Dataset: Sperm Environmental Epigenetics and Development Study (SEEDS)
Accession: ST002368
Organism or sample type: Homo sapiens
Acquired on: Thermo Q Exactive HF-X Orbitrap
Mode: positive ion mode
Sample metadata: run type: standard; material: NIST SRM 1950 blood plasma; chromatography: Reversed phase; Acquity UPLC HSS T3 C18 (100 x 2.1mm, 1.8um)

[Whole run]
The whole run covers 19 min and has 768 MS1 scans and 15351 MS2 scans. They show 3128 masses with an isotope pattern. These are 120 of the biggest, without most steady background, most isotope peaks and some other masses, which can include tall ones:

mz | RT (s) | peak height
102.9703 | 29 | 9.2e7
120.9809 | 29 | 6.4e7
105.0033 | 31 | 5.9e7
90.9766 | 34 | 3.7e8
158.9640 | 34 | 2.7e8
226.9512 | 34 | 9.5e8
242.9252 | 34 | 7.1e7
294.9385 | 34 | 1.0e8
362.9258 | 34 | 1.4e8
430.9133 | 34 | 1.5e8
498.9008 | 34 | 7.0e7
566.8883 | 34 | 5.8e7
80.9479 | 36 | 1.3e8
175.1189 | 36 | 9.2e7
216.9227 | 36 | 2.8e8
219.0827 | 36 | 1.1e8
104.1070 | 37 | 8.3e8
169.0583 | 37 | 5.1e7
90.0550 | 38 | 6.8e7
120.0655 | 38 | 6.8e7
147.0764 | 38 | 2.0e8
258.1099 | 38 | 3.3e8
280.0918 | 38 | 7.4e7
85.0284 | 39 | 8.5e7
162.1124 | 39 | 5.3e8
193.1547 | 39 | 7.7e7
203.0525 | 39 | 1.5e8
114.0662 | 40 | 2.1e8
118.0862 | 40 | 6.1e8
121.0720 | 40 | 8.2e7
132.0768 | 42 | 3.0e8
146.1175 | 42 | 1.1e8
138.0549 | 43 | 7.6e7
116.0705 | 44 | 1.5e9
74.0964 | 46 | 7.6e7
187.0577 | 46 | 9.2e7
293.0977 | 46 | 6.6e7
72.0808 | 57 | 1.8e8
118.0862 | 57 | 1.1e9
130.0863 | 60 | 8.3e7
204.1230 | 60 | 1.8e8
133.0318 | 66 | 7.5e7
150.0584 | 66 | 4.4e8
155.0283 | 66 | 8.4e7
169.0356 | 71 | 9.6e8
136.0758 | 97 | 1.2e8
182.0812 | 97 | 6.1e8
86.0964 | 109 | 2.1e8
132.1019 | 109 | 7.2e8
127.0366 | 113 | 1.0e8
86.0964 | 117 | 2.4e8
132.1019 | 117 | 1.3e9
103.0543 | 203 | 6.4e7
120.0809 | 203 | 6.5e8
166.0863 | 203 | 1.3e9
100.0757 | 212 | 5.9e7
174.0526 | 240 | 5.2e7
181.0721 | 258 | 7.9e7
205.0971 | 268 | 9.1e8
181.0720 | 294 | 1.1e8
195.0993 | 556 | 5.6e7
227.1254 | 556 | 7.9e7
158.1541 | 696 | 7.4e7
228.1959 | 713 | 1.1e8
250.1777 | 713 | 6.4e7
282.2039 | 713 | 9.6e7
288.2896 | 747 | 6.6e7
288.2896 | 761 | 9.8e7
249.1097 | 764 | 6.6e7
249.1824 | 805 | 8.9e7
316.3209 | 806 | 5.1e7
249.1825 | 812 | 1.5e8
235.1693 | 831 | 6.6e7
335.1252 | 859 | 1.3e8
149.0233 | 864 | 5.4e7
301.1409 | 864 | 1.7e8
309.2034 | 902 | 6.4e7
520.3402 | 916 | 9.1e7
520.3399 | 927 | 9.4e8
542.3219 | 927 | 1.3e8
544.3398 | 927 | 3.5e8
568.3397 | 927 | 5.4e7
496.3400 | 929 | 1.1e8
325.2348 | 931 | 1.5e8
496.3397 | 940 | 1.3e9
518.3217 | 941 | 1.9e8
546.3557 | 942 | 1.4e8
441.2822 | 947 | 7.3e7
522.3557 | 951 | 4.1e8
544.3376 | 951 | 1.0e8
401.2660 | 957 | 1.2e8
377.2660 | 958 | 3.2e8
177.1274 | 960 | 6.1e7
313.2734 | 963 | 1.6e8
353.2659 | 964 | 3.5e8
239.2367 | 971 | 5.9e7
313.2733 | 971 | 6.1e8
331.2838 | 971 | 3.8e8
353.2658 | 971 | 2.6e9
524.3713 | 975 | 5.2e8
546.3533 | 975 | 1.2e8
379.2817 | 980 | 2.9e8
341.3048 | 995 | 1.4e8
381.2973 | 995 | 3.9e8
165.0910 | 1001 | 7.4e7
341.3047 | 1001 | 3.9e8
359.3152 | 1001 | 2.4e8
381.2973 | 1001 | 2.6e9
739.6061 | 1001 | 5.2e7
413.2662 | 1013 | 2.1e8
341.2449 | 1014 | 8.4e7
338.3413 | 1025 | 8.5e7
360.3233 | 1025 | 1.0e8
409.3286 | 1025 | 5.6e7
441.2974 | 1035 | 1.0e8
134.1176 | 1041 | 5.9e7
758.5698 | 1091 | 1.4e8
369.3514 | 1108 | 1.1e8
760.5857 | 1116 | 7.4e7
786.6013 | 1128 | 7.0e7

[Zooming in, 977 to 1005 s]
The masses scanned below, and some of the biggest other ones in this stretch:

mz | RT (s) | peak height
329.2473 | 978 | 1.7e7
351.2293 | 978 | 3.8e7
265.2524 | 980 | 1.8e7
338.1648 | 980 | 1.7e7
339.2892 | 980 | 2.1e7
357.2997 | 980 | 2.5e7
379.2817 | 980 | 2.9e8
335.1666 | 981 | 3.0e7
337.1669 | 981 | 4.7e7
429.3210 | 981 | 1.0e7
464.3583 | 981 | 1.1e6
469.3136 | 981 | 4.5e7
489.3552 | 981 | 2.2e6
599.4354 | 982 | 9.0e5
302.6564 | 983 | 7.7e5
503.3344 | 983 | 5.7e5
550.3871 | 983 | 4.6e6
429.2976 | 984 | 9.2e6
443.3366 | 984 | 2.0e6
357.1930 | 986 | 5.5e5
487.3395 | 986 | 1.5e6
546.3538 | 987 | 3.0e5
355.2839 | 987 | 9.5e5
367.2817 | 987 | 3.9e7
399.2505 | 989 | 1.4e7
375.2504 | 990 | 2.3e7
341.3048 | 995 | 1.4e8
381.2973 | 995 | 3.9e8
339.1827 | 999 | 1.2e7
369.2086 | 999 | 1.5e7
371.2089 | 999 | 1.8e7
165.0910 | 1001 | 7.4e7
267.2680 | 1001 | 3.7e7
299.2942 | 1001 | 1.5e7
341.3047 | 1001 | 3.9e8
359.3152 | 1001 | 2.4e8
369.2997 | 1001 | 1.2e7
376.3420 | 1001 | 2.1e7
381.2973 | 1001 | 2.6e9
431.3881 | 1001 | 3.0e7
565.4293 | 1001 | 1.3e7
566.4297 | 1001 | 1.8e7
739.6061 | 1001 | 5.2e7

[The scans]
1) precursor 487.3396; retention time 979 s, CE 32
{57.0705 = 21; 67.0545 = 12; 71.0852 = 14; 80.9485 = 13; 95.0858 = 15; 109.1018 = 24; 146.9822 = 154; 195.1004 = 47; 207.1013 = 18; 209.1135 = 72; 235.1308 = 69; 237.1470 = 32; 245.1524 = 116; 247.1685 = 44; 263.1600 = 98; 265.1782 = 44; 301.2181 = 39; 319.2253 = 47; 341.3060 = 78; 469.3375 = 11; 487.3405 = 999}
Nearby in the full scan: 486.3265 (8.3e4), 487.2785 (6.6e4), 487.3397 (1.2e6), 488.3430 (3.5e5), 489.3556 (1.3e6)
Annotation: Small ions: 95.0858 C7H11+, 71.0852 C5H11+, 67.0545 C5H7+.

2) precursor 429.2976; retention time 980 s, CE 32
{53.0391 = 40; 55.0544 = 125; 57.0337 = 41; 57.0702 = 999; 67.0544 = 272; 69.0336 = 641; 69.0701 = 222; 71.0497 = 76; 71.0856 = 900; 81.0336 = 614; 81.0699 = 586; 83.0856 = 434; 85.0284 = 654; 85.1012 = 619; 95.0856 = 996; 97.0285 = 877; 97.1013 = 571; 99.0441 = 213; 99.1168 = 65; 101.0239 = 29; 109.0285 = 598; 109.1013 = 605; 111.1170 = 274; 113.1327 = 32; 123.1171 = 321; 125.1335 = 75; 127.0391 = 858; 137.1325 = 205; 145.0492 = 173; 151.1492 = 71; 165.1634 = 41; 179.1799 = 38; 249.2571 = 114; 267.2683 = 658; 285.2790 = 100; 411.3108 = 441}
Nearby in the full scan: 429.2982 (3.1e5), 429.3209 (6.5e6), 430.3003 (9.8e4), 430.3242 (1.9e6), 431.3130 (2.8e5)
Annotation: Formula candidates: C25H42NaO4+ 0.67. The first would be C25H42O4 as [M+Na]+. Assuming C25H42NaO4+: fragment formulas: 285.2790 C18H37O2+, 267.2683 C18H35O+, 249.2571 C18H33+, 165.1634 C12H21+, 151.1492 C11H19+, 145.0492 C6H9O4+, 137.1325 C10H17+, 127.0391 C6H7O3+, 125.1335 C9H17+, 123.1171 C9H15+, 111.1170 C8H15+, 109.1013 C8H13+, 109.0285 C6H5O2+, 99.1168 C7H15+, 99.0441 C5H7O2+, 97.1013 C7H13+, 97.0285 C5H5O2+, 95.0856 C7H11+, 85.1012 C6H13+, 85.0284 C4H5O2+, 83.0856 C6H11+, 81.0699 C6H9+, 81.0336 C5H5O+, 71.0856 C5H11+, 71.0497 C4H7O+, 69.0701 C5H9+, 69.0336 C4H5O+, 67.0544 C5H7+, 57.0702 C4H9+, 57.0337 C3H5O+, 55.0544 C4H7+. The spectrum may be mixed.

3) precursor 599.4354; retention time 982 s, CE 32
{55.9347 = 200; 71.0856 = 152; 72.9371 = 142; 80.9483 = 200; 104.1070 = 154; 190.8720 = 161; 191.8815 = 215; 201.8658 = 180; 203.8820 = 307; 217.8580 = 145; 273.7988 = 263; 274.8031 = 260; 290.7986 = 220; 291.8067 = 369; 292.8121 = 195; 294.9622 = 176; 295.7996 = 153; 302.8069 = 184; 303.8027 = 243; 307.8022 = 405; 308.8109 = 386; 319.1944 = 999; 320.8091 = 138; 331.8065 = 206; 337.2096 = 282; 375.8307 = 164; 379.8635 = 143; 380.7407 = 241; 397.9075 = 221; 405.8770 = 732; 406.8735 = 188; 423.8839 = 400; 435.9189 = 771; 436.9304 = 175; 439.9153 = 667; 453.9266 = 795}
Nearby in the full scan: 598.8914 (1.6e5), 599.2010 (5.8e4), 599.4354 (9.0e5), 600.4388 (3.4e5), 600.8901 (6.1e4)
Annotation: Small ions: 104.1070 C5H14NO+, 71.0856 C5H11+. Often a marker: 104.1070 (choline); isomers are possible.

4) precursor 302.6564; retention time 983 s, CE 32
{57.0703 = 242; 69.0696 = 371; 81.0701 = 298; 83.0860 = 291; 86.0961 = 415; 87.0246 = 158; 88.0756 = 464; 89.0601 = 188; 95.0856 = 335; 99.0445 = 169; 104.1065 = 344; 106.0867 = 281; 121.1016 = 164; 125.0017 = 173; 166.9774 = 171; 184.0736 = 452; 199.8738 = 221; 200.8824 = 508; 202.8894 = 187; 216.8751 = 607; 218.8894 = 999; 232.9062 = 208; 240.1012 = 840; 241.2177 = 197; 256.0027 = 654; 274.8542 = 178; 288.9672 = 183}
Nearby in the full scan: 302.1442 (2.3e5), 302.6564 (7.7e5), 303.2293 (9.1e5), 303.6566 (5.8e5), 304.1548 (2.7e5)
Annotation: Small ions: 99.0445 C5H7O2+, 95.0856 C7H11+, 89.0601 C4H9O2+, 88.0756 C4H10NO+, 86.0961 C5H12N+, 83.0860 C6H11+, 81.0701 C6H9+, 69.0696 C5H9+, 57.0703 C4H9+. Often a marker: 89.0601 (polyethylene glycol unit); isomers are possible. The spectrum may be mixed.

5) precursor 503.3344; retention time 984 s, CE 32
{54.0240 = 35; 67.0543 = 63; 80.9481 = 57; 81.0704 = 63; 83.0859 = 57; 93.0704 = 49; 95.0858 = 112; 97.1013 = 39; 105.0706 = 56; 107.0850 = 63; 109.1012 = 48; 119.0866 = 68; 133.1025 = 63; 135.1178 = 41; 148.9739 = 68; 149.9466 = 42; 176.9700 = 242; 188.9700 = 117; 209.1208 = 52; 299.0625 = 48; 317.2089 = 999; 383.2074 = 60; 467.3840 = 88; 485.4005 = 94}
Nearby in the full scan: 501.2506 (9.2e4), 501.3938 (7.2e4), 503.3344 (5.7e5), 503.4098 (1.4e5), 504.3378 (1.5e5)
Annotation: Tentative composition C28H48NaO6+. Another ion of the same compound would help confirm this.
Fragment ions: 317.2089 C18H30NaO3+; 135.1178 C10H15+; 119.0866 C9H11+; 109.1012 C8H13+; 107.0850 C8H11+; 105.0706 C8H9+; 95.0858 C7H11+; 93.0704 C7H9+; 83.0859 C6H11+; 81.0704 C6H9+; 67.0543 C5H7+

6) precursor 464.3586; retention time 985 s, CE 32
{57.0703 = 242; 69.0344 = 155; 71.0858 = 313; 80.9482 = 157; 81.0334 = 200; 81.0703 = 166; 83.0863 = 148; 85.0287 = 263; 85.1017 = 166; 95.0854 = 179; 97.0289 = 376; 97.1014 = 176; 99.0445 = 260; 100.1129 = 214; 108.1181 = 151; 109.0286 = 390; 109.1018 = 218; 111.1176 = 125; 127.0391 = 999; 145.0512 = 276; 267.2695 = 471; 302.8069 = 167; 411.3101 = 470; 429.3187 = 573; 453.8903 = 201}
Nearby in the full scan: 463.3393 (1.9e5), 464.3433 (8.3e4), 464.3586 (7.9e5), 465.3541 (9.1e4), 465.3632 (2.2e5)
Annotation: Ion formula C24H50NO7+; adduct and structure open.
Fragment ions: 411.3101 C24H43O5+ loss of 2 H2O + NH3; 127.0391 C6H7O3+; 111.1176 C8H15+; 109.1018 C8H13+; 109.0286 C6H5O2+; 99.0445 C5H7O2+; 97.1014 C7H13+; 97.0289 C5H5O2+; 95.0854 C7H11+; 85.1017 C6H13+; 85.0287 C4H5O2+; 83.0863 C6H11+; 81.0703 C6H9+; 81.0334 C5H5O+; 71.0858 C5H11+; 69.0344 C4H5O+; 57.0703 C4H9+

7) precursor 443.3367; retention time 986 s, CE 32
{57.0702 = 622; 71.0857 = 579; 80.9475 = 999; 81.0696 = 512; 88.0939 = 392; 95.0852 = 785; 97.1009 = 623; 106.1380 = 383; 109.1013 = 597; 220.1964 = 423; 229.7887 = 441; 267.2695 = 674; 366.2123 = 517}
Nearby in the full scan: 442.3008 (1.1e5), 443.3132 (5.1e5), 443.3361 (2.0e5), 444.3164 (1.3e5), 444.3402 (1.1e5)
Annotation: Tentative composition C25H47O6+. The spectrum may be mixed.

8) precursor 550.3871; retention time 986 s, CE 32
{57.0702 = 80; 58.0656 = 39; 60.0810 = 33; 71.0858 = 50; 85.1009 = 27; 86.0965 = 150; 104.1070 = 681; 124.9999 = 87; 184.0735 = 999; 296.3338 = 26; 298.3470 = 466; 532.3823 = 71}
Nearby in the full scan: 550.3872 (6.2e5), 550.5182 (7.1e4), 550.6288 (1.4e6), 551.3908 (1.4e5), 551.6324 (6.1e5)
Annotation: Ion formula C28H57NO7P+; adduct and structure open. Class: Glycerophospholipids.
Fragment ions: 298.3470 C20H44N+; 184.0735 C5H15NO4P+; 124.9999 C2H6O4P+; 104.1070 C5H14NO+; 86.0965 C5H12N+; 71.0858 C5H11+; 57.0702 C4H9+

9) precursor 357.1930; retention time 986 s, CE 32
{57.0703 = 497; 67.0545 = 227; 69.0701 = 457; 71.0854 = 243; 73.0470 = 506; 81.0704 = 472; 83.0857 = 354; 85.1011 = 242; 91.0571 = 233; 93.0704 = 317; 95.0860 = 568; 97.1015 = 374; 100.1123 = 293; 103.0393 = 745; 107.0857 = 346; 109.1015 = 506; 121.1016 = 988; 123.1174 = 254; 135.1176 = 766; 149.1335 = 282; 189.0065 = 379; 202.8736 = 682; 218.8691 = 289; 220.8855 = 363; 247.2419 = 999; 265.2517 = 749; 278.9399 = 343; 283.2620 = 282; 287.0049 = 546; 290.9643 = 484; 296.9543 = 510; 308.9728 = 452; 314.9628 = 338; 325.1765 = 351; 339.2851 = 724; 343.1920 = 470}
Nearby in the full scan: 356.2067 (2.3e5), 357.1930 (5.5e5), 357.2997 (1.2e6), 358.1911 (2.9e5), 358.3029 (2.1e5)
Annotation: Small ions: 123.1174 C9H15+, 121.1016 C9H13+, 109.1015 C8H13+, 107.0857 C8H11+, 103.0393 C4H7O3+, 100.1123 C6H14N+, 97.1015 C7H13+, 95.0860 C7H11+, 93.0704 C7H9+, 85.1011 C6H13+, 83.0857 C6H11+, 81.0704 C6H9+, 71.0854 C5H11+, 69.0701 C5H9+, 67.0545 C5H7+, 57.0703 C4H9+. The spectrum may be mixed.

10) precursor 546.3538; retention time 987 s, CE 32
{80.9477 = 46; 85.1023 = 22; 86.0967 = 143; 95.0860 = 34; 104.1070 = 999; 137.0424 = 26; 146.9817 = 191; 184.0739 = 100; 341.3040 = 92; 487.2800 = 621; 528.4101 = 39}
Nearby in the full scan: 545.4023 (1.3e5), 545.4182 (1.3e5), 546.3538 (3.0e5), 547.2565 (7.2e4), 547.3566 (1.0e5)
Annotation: C26H54NNaO7P+; most likely C26H54NO7P as [M+Na]+. No structure assigned.
Fragment ions: 487.2800 C23H45NaO7P+ loss of C3H9N; 146.9817 C2H5NaO4P+; 104.1070 C5H14NO+; 86.0967 C5H12N+

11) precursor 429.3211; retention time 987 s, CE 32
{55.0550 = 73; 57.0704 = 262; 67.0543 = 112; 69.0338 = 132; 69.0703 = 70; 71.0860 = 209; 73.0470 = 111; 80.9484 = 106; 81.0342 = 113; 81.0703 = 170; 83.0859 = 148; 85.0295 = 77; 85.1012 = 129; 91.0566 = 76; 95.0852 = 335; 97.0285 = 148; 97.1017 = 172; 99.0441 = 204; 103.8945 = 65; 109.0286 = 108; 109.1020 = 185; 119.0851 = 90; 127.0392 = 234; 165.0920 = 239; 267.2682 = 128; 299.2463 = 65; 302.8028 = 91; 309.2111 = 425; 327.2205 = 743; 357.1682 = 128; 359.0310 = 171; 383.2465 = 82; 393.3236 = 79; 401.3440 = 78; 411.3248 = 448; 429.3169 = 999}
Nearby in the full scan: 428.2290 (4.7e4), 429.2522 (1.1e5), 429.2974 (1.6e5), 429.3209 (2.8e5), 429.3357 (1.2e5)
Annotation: Comes out with scan 6, and the two masses fit one molecule, C24H46O7, as [M+NH4]+ there and [M+H-H2O]+ here. From this scan alone: Small ions: 127.0392 C6H7O3+, 119.0851 C9H11+, 109.0286 C6H5O2+, 99.0441 C5H7O2+, 97.1017 C7H13+, 97.0285 C5H5O2+, 95.0852 C7H11+, 85.1012 C6H13+, 83.0859 C6H11+, 81.0703 C6H9+, 71.0860 C5H11+, 69.0703 C5H9+, 69.0338 C4H5O+, 67.0543 C5H7+, 57.0704 C4H9+. The spectrum may be mixed.

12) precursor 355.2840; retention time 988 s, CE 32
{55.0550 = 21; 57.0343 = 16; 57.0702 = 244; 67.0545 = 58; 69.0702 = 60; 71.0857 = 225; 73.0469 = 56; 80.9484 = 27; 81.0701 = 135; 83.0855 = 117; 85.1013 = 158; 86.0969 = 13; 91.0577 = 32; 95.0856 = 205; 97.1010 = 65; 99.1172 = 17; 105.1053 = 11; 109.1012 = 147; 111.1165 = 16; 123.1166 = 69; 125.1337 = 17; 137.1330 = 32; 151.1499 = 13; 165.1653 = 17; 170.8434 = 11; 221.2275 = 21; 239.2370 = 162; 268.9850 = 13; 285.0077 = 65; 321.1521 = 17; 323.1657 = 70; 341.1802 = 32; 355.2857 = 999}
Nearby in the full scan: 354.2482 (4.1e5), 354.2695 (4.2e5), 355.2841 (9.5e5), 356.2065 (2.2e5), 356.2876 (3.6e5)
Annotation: Ion formula C21H39O4+; adduct and structure open.
Fragment ions: 355.2857 C21H39O4+ (precursor); 239.2370 C16H31O+; 137.1330 C10H17+; 123.1166 C9H15+; 111.1165 C8H15+; 109.1012 C8H13+; 99.1172 C7H15+; 97.1010 C7H13+; 95.0856 C7H11+; 85.1013 C6H13+; 83.0855 C6H11+; 81.0701 C6H9+; 71.0857 C5H11+; 69.0702 C5H9+; 67.0545 C5H7+; 57.0702 C4H9+; 57.0343 C3H5O+; 55.0550 C4H7+

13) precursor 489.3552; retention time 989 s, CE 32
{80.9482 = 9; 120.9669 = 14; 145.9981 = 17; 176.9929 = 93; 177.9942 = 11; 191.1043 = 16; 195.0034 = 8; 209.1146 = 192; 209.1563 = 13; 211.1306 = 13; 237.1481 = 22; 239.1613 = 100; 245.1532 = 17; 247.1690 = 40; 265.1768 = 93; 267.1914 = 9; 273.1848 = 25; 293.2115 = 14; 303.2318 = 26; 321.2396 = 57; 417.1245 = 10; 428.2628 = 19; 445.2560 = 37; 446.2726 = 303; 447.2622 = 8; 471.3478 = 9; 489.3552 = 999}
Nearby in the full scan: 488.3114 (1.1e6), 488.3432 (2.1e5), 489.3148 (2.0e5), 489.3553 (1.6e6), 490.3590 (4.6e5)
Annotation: Tentative composition C28H50NaO5+. A better scan would help confirm this.
Fragment ions: 489.3552 C28H50NaO5+ (precursor); 321.2396 C18H34NaO3+; 303.2318 C20H31O2+; 293.2115 C18H29O3+; 265.1768 C14H26NaO3+; 247.1690 C16H23O2+; 245.1532 C16H21O2+; 239.1613 C12H24NaO3+; 237.1481 C14H21O3+; 211.1306 C10H20NaO3+; 209.1146 C10H18NaO3+; 191.1043 C10H16NaO2+

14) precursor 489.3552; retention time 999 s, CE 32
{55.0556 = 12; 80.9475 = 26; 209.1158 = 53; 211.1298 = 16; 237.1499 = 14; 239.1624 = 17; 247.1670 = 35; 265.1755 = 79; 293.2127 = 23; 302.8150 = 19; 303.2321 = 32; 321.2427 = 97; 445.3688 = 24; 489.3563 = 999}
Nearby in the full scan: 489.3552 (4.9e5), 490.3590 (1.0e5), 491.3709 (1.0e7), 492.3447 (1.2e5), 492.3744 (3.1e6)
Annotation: Tentative composition C28H50NaO5+.
Fragment ions: 489.3563 C28H50NaO5+ (precursor); 321.2427 C20H33O3+; 303.2321 C20H31O2+; 247.1670 C14H24NaO2+; 239.1624 C12H24NaO3+; 211.1298 C10H20NaO3+; 209.1158 C10H18NaO3+

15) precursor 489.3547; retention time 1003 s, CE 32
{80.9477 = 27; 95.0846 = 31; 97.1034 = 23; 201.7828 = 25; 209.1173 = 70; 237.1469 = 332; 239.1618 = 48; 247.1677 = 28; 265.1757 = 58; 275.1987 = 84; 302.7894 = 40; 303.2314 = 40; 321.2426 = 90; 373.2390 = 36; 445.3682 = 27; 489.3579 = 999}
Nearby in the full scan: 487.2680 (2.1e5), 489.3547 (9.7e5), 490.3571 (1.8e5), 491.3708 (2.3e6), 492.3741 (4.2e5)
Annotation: Formula candidates: C28H50NaO5+ 0.18.

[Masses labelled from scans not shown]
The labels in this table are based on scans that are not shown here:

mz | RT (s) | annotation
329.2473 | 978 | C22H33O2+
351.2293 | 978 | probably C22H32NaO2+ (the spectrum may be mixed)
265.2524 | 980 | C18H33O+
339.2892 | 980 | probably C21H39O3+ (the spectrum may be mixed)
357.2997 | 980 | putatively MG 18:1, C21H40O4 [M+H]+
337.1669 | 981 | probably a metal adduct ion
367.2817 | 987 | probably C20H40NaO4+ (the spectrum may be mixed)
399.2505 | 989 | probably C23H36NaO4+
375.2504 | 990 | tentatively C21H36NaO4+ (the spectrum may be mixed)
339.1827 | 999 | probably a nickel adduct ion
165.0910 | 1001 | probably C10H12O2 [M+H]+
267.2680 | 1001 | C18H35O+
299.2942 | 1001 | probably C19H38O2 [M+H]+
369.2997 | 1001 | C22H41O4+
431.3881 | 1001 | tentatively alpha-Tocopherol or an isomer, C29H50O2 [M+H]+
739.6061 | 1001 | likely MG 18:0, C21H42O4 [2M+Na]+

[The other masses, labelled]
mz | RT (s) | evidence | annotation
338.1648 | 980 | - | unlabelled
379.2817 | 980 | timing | probably [M+Na]+ of the molecule that gives 357.2997 (putatively MG 18:1)
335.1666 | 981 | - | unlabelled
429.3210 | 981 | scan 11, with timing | probably [M+H-H2O]+ of the molecule that gives 464.3583 (C24H46O7)
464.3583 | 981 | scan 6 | C24H50NO7+, which with 469.3136 and 429.3210 fits [M+NH4]+ of C24H46O7
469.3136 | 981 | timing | probably [M+Na]+ of the molecule that gives 464.3583 (C24H46O7)
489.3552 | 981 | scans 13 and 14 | tentatively C28H50NaO5+
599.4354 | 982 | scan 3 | unlabelled
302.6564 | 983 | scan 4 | unlabelled
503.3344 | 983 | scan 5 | tentatively C28H48NaO6+
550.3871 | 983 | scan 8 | C28H57NO7P+
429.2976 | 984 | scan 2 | unlabelled
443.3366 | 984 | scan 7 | tentatively C25H47O6+ (the spectrum may be mixed)
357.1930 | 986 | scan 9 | unlabelled
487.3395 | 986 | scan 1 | unlabelled
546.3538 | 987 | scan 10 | probably C26H54NO7P [M+Na]+
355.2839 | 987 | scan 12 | C21H39O4+
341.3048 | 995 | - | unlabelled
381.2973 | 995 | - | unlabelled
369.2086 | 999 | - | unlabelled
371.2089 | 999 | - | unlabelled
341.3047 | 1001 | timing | probably [M+H-H2O]+ of the molecule that gives 739.6061 (likely MG 18:0)
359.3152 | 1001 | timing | probably [M+H]+ of the molecule that gives 739.6061 (likely MG 18:0)
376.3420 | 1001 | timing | probably [M+NH4]+ of the molecule that gives 739.6061 (likely MG 18:0)
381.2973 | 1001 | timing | probably [M+Na]+ of the molecule that gives 739.6061 (likely MG 18:0)
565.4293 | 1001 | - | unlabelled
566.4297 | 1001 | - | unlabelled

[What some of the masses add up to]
- At 980 s, 2 masses probably come from one molecule, putatively MG 18:1 (C21H40O4): 357.2997 [M+H]+ and 379.2817 [M+Na]+.
- At 981 s, 3 masses probably come from one molecule, C24H46O7: 464.3583 [M+NH4]+, 469.3136 [M+Na]+ and 429.3210 [M+H-H2O]+.
- At 1001 s, 5 masses probably come from one molecule, likely MG 18:0 (C21H42O4): 739.6061 [2M+Na]+, 359.3152 [M+H]+, 381.2973 [M+Na]+, 376.3420 [M+NH4]+ and 341.3047 [M+H-H2O]+.